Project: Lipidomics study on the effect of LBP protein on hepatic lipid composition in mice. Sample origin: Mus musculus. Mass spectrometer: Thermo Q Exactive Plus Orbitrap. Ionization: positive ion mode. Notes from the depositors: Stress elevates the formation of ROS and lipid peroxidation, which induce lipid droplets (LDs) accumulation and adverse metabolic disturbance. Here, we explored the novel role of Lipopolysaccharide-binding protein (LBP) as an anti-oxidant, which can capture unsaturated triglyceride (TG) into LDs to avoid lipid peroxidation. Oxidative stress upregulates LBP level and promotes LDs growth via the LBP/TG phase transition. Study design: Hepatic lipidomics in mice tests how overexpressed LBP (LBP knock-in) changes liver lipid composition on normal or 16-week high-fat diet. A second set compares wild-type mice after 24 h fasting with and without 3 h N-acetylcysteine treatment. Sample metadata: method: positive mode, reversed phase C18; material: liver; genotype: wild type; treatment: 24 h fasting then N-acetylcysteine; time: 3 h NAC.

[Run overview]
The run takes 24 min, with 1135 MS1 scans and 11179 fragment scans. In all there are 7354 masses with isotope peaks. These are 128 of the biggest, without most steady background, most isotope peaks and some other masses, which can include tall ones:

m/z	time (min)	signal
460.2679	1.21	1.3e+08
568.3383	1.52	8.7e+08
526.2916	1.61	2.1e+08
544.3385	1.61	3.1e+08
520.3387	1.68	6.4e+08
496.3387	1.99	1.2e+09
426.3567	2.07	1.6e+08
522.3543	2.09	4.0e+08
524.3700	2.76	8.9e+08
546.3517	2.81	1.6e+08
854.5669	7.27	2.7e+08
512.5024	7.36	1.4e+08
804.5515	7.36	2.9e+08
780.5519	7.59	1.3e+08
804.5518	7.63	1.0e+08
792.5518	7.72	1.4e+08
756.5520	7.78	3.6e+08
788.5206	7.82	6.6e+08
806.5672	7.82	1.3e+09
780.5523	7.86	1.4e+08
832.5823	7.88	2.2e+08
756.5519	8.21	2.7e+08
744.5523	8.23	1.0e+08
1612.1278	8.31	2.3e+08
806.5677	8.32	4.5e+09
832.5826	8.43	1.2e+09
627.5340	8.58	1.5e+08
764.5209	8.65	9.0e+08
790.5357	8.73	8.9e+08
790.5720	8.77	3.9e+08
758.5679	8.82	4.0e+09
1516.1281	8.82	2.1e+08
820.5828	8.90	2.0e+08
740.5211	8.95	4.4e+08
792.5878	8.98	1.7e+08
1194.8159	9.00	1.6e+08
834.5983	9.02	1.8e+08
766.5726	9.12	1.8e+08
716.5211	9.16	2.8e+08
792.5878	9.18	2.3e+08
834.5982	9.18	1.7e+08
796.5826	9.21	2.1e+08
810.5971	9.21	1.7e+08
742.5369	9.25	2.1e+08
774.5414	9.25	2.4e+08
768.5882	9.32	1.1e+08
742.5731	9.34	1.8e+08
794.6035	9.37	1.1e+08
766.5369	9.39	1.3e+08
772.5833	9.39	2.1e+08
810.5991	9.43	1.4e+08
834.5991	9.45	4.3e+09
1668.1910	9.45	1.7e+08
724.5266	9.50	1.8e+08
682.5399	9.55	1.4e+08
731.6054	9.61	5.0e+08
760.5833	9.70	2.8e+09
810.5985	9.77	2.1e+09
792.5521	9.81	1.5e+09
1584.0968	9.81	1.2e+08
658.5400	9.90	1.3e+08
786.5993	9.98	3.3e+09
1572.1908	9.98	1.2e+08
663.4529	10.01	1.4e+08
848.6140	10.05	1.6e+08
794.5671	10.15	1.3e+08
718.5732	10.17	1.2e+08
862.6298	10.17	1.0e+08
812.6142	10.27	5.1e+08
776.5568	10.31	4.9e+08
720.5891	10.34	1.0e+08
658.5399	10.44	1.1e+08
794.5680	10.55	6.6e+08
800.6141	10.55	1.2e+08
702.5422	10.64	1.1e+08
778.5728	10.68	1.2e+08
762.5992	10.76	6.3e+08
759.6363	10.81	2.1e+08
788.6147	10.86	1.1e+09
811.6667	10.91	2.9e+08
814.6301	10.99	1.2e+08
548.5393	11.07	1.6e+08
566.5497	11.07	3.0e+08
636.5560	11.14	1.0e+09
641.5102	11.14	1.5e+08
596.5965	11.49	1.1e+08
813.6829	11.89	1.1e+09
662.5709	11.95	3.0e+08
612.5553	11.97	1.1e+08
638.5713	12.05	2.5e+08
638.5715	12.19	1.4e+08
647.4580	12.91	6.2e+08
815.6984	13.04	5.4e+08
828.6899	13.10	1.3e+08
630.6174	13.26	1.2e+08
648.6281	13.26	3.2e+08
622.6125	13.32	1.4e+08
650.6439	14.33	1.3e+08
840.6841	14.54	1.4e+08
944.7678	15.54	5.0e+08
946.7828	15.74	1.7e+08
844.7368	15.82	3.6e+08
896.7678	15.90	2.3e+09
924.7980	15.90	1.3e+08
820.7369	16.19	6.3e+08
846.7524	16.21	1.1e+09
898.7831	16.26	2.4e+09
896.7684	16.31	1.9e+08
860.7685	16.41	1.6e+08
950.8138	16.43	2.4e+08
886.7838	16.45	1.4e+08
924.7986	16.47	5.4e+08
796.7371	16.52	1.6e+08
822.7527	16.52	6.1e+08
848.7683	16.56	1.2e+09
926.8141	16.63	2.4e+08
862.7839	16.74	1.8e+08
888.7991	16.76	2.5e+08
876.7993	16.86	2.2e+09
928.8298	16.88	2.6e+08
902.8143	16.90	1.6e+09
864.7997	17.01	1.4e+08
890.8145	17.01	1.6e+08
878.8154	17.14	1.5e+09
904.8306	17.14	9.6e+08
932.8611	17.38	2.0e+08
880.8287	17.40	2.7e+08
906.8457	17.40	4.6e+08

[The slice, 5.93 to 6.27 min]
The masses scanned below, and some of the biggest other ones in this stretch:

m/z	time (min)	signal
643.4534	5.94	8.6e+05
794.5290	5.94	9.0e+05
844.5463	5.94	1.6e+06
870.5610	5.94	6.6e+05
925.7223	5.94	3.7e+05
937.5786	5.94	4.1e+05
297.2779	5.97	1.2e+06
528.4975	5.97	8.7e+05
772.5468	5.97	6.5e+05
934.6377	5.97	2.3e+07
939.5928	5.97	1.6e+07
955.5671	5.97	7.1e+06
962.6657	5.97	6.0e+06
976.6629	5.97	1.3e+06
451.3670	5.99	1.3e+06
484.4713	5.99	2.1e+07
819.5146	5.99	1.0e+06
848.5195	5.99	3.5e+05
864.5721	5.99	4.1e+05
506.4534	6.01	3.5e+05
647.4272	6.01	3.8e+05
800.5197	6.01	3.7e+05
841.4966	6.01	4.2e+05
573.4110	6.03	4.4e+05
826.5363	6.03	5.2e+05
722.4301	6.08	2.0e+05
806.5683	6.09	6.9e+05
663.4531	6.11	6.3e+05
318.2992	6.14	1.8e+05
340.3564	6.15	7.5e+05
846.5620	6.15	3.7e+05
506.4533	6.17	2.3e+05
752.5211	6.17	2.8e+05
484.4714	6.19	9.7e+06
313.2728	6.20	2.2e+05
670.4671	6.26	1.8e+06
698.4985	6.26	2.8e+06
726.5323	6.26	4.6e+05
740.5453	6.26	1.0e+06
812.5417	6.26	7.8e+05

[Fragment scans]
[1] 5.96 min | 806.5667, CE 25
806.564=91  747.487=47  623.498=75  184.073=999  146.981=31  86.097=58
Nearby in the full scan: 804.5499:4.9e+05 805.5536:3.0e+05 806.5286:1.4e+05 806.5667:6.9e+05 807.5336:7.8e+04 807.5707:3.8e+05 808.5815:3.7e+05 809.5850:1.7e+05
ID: C46H81NO8P+; most likely C46H80NO8P as [M+H]+. No structure assigned. Estimated probability 0.91.
Peak assignments:
- 86.097 = C5H12N+
- 184.073 = C5H15NO4P+
- 806.564 = precursor

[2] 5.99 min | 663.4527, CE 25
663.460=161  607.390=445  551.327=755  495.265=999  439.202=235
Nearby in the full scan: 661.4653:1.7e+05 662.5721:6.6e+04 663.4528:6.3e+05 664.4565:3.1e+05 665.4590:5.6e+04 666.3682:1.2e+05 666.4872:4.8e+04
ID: Neutral formula C42H63O4P ([M+H]+); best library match Tris(2,4-di-tert-butylphenyl)phosphate, SMILES CC(C)(C)c1ccc(OP(=O)(Oc2ccc(C(C)(C)C)cc2C(C)(C)C)Oc2ccc(C(C)(C)C)cc2C(C)(C)C)c(C(C)(C)C)c1.
Peak assignments:
- 439.202 = C26H32O4P+
- 495.265 = C30H40O4P+
- 551.327 = C34H48O4P+
- 607.390 = C38H56O4P+
- 663.460 = precursor

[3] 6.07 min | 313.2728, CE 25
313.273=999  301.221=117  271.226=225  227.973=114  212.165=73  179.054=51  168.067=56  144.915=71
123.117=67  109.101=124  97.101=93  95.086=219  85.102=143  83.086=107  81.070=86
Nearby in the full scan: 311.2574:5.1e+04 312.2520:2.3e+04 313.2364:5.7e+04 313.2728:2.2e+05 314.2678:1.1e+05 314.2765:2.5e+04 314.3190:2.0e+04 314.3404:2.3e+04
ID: The ion is C19H37O3+. Possibly formed in the source. Estimated probability 1.00.
Peak assignments:
- 81.070 = C6H9+
- 83.086 = C6H11+
- 85.102 = C6H13+
- 95.086 = C7H11+
- 97.101 = C7H13+
- 109.101 = C8H13+
- 123.117 = C9H15+
- 271.226 = C16H31O3+
- 313.273 = precursor

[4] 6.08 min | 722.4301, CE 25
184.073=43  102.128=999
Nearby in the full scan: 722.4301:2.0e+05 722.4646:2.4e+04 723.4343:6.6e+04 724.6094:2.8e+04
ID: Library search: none. Ranked ion formulas (unconfirmed): C35H64NO14+ 0.43. By mass alone: 102.128 C6H16N+.

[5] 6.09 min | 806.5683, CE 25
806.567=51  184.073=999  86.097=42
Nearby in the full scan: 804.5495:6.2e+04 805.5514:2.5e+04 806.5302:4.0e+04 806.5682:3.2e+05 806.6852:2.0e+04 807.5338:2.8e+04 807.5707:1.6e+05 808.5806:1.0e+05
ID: Level 3: PC 38:6 | C46H80NO8P | [M+H]+.
Peak assignments:
- 86.097 = C5H12N+
- 184.073 = C5H15NO4P+
- 806.567 = precursor

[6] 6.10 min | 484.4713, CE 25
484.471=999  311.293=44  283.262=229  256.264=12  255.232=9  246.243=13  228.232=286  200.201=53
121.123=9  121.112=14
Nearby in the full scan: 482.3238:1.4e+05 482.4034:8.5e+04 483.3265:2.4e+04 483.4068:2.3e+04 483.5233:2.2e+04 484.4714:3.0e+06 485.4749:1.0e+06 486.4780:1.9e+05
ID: Best ion formula, uncertain: C30H62NO3+. Estimated probability 0.68.
Peak assignments:
- 200.201 = C12H26NO+
- 228.232 = C14H30NO+
- 246.243 = C14H32NO2+
- 256.264 = C16H34NO+
- 484.471 = precursor

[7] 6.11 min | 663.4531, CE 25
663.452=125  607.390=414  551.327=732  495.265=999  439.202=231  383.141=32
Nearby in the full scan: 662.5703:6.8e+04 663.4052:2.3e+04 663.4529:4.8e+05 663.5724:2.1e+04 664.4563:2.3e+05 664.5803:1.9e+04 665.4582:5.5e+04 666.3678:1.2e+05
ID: Tris(2,4-di-tert-butylphenyl)phosphate, C42H63O4P, [M+H]+, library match (level 2). SMILES CC(C)(C)c1ccc(OP(=O)(Oc2ccc(C(C)(C)C)cc2C(C)(C)C)Oc2ccc(C(C)(C)C)cc2C(C)(C)C)c(C(C)(C)C)c1 A positional isomer or stereoisomer could give the same spectrum.
Peak assignments:
- 383.141 = C22H24O4P+
- 439.202 = C26H32O4P+
- 495.265 = C30H40O4P+
- 551.327 = C34H48O4P+
- 607.390 = C38H56O4P+
- 663.452 = precursor

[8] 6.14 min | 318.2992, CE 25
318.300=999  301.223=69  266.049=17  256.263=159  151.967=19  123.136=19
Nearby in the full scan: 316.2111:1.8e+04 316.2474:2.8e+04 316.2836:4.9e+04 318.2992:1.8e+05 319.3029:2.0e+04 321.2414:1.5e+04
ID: The ion is C18H40NO3+. Estimated probability 0.92.
Peak assignments:
- 256.263 = C16H34NO+
- 318.300 = precursor

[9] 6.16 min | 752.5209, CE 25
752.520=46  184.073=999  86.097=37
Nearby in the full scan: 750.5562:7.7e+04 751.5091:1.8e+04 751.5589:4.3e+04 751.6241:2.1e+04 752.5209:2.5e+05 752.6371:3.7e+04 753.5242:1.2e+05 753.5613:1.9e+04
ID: phosphatidylcholine; PC 34:5; C42H74NO8P; [M+H]+. Sum composition; the individual chains are not resolved.
Peak assignments:
- 184.073 = C5H15NO4P+
- 752.520 = precursor

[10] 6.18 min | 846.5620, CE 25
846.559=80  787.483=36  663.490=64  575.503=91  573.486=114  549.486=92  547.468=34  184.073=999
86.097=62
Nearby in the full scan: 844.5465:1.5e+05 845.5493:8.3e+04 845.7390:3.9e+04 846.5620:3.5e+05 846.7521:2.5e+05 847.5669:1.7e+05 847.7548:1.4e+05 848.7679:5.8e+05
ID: Best ion formula, uncertain: C46H82NNaO9P+. Estimated probability 0.83. Likely class: Glycerophospholipids. This scan alone may not settle the call.
Peak assignments:
- 86.097 = C5H12N+
- 846.559 = precursor

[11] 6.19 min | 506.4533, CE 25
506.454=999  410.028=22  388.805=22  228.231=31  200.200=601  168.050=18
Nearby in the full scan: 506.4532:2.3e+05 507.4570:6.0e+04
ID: Best ion formula, uncertain: C30H61NNaO3+. Another ion of the same compound would help confirm this. Estimated probability 0.82.
Peak assignments:
- 200.200 = C12H26NO+
- 506.454 = precursor

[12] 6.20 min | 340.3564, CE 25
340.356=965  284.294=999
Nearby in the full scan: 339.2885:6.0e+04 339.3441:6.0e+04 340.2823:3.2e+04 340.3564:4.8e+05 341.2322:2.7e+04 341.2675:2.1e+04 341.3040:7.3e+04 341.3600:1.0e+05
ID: The ion is C22H46NO+. Estimated probability 0.98.
Peak assignments:
- 284.294 = C18H38NO+
- 340.356 = precursor

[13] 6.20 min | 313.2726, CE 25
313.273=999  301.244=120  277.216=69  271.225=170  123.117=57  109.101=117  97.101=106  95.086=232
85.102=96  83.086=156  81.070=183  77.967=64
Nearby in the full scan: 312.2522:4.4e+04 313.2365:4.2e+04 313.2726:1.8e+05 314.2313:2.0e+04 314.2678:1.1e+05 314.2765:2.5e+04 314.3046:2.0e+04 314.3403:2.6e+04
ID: Tentatively the lipid MG 16:0 (C19H38O4, [M+H-H2O]+). Estimated probability 0.67.
Peak assignments:
- 81.070 = C6H9+
- 83.086 = C6H11+
- 85.102 = C6H13+
- 95.086 = C7H11+
- 97.101 = C7H13+
- 109.101 = C8H13+
- 123.117 = C9H15+
- 313.273 = precursor

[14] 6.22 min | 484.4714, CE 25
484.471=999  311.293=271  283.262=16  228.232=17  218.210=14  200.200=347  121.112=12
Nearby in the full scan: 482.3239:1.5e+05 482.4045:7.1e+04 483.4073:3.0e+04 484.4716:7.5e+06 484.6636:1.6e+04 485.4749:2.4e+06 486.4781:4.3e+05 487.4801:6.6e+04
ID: Best ion formula, uncertain: C30H62NO3+. This scan alone may not settle the call. Estimated probability 0.82.
Peak assignments:
- 200.200 = C12H26NO+
- 228.232 = C14H30NO+
- 283.262 = C18H35O2+
- 484.471 = precursor

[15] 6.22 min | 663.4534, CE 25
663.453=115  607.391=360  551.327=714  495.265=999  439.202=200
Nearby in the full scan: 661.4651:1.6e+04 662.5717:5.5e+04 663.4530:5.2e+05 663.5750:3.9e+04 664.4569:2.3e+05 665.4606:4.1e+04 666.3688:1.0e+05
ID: Putatively Tris(2,4-di-tert-butylphenyl)phosphate (C42H63O4P, [M+H]+): CC(C)(C)c1ccc(OP(=O)(Oc2ccc(C(C)(C)C)cc2C(C)(C)C)Oc2ccc(C(C)(C)C)cc2C(C)(C)C)c(C(C)(C)C)c1.
Peak assignments:
- 439.202 = C26H32O4P+
- 495.265 = C30H40O4P+
- 551.327 = C34H48O4P+
- 607.391 = C38H56O4P+
- 663.453 = precursor

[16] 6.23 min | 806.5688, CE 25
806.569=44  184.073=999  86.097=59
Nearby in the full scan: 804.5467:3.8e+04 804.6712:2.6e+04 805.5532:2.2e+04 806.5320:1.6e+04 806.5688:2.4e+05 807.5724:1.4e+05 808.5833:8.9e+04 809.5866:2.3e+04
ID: phosphatidylcholine; PC 38:6; C46H80NO8P; [M+H]+.
Peak assignments:
- 86.097 = C5H12N+
- 184.073 = C5H15NO4P+
- 806.569 = precursor

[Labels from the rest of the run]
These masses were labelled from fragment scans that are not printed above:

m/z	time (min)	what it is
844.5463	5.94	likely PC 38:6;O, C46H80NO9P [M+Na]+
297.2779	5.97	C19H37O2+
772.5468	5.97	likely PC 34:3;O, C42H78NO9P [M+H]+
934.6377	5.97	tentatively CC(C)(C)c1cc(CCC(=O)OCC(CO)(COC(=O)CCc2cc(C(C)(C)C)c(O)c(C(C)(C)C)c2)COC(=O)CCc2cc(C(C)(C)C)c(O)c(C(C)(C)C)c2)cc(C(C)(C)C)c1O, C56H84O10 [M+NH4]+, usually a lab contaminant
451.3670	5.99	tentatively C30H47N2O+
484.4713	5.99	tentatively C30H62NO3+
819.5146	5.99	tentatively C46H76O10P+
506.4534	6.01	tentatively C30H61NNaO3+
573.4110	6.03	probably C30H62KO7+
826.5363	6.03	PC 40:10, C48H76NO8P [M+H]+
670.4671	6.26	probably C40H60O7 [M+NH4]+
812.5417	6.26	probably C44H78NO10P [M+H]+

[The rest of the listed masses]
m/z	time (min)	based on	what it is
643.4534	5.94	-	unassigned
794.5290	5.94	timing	probably [M+Na]+ of the molecule that gives 772.5468 (likely PC 34:3;O)
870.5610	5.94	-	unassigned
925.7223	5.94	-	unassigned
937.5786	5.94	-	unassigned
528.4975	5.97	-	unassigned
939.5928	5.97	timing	probably [M+Na]+ of the molecule that gives 934.6377 (C56H84O10), usually a lab contaminant
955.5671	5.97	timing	probably [M+K]+ of the molecule that gives 934.6377 (C56H84O10), usually a lab contaminant
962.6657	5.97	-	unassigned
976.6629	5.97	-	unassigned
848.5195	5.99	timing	probably [M+Na]+ of the molecule that gives 826.5363 (PC 40:10)
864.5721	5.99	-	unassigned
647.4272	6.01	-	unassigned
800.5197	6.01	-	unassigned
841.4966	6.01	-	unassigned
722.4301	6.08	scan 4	unassigned
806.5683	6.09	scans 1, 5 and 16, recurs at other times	PC 38:6, C46H80NO8P [M+H]+ (perhaps background, or a peak's tail)
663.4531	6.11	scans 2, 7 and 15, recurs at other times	putatively Tris(2,4-di-tert-butylphenyl)phosphate, C42H63O4P [M+H]+, usually a lab contaminant (perhaps background, or a peak's tail)
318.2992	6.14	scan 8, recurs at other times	C18H40NO3+ (perhaps background, or a peak's tail)
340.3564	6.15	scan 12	C22H46NO+
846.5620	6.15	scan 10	tentatively C46H82NNaO9P+
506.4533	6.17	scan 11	tentatively C30H61NNaO3+
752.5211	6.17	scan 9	PC 34:5, C42H74NO8P [M+H]+
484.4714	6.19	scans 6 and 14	tentatively C30H62NO3+
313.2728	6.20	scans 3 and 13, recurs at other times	tentatively MG 16:0, C19H38O4 [M+H-H2O]+ (perhaps background, or a peak's tail)
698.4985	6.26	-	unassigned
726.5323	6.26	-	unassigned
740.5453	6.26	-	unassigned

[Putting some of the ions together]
- At 5.97 min, 2 masses probably come from one molecule, likely PC 34:3;O (C42H78NO9P): 772.5468 [M+H]+ and 794.5290 [M+Na]+.
- At 5.97 min, 3 masses probably come from one molecule, tentatively CC(C)(C)c1cc(CCC(=O)OCC(CO)(COC(=O)CCc2cc(C(C)(C)C)c(O)c(C(C)(C)C)c2)COC(=O)CCc2cc(C(C)(C)C)c(O)c(C(C)(C)C)c2)cc(C(C)(C)C)c1O (C56H84O10), usually a lab contaminant: 934.6377 [M+NH4]+, 939.5928 [M+Na]+ and 955.5671 [M+K]+.
- At 6.03 min, 2 masses probably come from one molecule, PC 40:10 (C48H76NO8P): 826.5363 [M+H]+ and 848.5195 [M+Na]+.